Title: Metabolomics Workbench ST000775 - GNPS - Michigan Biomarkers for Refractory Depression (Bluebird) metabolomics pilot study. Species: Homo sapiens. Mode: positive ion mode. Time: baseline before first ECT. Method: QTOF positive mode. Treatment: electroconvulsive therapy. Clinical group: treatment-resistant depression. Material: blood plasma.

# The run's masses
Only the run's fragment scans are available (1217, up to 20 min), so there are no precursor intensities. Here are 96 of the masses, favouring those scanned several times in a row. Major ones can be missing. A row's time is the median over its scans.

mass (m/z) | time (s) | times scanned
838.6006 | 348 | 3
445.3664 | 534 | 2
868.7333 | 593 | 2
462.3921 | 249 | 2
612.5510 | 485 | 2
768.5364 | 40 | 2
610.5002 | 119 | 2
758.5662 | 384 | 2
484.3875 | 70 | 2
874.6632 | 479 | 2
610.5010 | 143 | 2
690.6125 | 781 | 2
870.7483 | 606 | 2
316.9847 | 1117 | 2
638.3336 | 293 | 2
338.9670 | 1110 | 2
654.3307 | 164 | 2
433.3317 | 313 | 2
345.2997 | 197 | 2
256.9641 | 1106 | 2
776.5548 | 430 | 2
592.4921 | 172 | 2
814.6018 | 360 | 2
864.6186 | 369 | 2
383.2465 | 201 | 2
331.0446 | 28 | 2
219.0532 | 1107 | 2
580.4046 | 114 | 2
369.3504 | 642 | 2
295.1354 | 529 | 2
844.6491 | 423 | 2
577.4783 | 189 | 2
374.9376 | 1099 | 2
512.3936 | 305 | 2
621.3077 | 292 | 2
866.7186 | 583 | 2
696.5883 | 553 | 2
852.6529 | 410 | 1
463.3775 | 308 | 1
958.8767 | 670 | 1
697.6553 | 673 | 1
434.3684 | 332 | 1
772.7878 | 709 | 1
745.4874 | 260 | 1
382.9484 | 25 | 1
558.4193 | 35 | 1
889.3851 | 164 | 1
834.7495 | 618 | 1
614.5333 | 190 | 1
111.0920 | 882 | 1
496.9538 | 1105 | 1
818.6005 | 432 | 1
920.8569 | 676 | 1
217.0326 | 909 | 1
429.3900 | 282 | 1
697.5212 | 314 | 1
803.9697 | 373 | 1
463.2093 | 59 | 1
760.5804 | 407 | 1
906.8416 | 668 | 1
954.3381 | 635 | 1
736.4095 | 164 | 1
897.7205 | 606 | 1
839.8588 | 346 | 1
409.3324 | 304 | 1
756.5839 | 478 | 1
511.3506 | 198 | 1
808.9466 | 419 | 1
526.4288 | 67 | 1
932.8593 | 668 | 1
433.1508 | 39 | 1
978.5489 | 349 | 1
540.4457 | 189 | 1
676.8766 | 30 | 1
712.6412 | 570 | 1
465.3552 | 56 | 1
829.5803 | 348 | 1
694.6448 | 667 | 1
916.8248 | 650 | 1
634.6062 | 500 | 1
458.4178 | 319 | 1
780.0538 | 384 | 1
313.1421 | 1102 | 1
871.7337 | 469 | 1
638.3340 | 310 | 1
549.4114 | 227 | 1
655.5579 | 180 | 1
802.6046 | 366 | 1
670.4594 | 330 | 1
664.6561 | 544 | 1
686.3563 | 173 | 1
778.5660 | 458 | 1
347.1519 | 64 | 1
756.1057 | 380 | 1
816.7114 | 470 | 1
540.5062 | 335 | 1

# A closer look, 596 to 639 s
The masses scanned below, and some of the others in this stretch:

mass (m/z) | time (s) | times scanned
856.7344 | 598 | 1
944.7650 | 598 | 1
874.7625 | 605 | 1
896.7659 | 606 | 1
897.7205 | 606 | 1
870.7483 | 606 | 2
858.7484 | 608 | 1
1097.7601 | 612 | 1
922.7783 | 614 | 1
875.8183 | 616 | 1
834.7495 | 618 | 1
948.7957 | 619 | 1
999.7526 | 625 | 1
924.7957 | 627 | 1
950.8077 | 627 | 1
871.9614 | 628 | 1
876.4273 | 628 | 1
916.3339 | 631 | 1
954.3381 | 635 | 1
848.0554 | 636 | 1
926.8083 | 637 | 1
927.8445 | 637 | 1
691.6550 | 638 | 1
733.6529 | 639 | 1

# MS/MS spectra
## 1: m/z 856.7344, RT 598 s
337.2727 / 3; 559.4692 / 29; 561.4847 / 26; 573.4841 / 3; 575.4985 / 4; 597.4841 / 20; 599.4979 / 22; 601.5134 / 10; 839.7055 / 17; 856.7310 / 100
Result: Formula only (level 4): ion C54H98NO6+; adduct uncertain.
Peaks: 337.2727: C21H37O3+; 856.7310: precursor

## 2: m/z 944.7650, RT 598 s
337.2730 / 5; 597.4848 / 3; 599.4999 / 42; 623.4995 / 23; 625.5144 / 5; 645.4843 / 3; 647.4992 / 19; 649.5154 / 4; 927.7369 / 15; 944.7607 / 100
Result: Precursor ion composition C61H102NO6+; no structure assigned.
Peaks: 337.2730: C21H37O3+

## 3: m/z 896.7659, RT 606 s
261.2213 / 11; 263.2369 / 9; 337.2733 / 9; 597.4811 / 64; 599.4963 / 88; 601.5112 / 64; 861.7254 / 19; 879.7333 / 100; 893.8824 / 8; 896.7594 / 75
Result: Precursor ion composition C57H102NO6+; no structure assigned.
Peaks: 261.2213: C18H29O+; 263.2369: C18H31O+; 337.2733: C21H37O3+; 599.4963: C38H65NO4+•; 601.5112: C38H67NO4+•

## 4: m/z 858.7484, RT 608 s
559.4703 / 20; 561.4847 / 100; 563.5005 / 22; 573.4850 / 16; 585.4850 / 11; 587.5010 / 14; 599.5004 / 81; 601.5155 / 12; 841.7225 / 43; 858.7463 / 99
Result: Formula only (level 4): ion C54H100NO6+; adduct uncertain.
Peaks: 559.4703: C36H63O4+; 587.5010: C38H67O4+

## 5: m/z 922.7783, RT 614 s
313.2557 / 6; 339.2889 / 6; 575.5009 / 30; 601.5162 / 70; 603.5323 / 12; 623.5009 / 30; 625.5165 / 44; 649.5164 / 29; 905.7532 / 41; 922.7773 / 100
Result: Level 4: C59H104NO6+.
Peaks: 339.2889: C21H39O3+; 603.5323: C39H71O4+; 623.5009: C41H67O4+; 625.5165: C41H69O4+; 649.5164: C43H69O4+; 922.7773: precursor

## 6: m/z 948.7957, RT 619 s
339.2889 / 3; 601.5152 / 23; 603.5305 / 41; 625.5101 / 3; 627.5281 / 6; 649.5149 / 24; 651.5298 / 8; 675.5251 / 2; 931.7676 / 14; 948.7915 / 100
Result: Precursor ion composition C61H106NO6+; no structure assigned.
Peaks: 339.2889: C21H39O3+

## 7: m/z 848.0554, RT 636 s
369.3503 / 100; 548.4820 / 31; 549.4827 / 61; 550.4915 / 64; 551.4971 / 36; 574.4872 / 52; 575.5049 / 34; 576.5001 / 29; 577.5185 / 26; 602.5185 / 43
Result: Unassigned.

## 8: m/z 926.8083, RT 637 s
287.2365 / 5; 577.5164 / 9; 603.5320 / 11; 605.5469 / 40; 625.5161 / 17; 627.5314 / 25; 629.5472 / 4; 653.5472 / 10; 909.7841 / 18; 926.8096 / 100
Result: Tentative composition C59H106NO6+. What was isolated is the M+2 isotope of that ion.

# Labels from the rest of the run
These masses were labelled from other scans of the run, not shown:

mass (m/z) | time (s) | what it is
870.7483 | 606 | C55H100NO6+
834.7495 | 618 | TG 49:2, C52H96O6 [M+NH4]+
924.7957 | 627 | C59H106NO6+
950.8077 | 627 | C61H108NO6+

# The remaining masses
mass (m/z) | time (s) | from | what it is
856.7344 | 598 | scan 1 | C54H98NO6+
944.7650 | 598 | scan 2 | C61H102NO6+
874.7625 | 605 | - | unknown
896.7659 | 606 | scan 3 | C57H102NO6+
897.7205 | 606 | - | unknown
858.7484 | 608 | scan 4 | C54H100NO6+
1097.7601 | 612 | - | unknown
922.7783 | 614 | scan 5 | C59H104NO6+
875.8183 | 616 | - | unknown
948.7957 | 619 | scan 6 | C61H106NO6+
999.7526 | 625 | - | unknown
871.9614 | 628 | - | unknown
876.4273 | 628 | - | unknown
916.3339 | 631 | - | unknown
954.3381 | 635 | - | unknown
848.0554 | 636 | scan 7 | unknown
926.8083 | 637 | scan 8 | perhaps an isotope peak of C59H106NO6+
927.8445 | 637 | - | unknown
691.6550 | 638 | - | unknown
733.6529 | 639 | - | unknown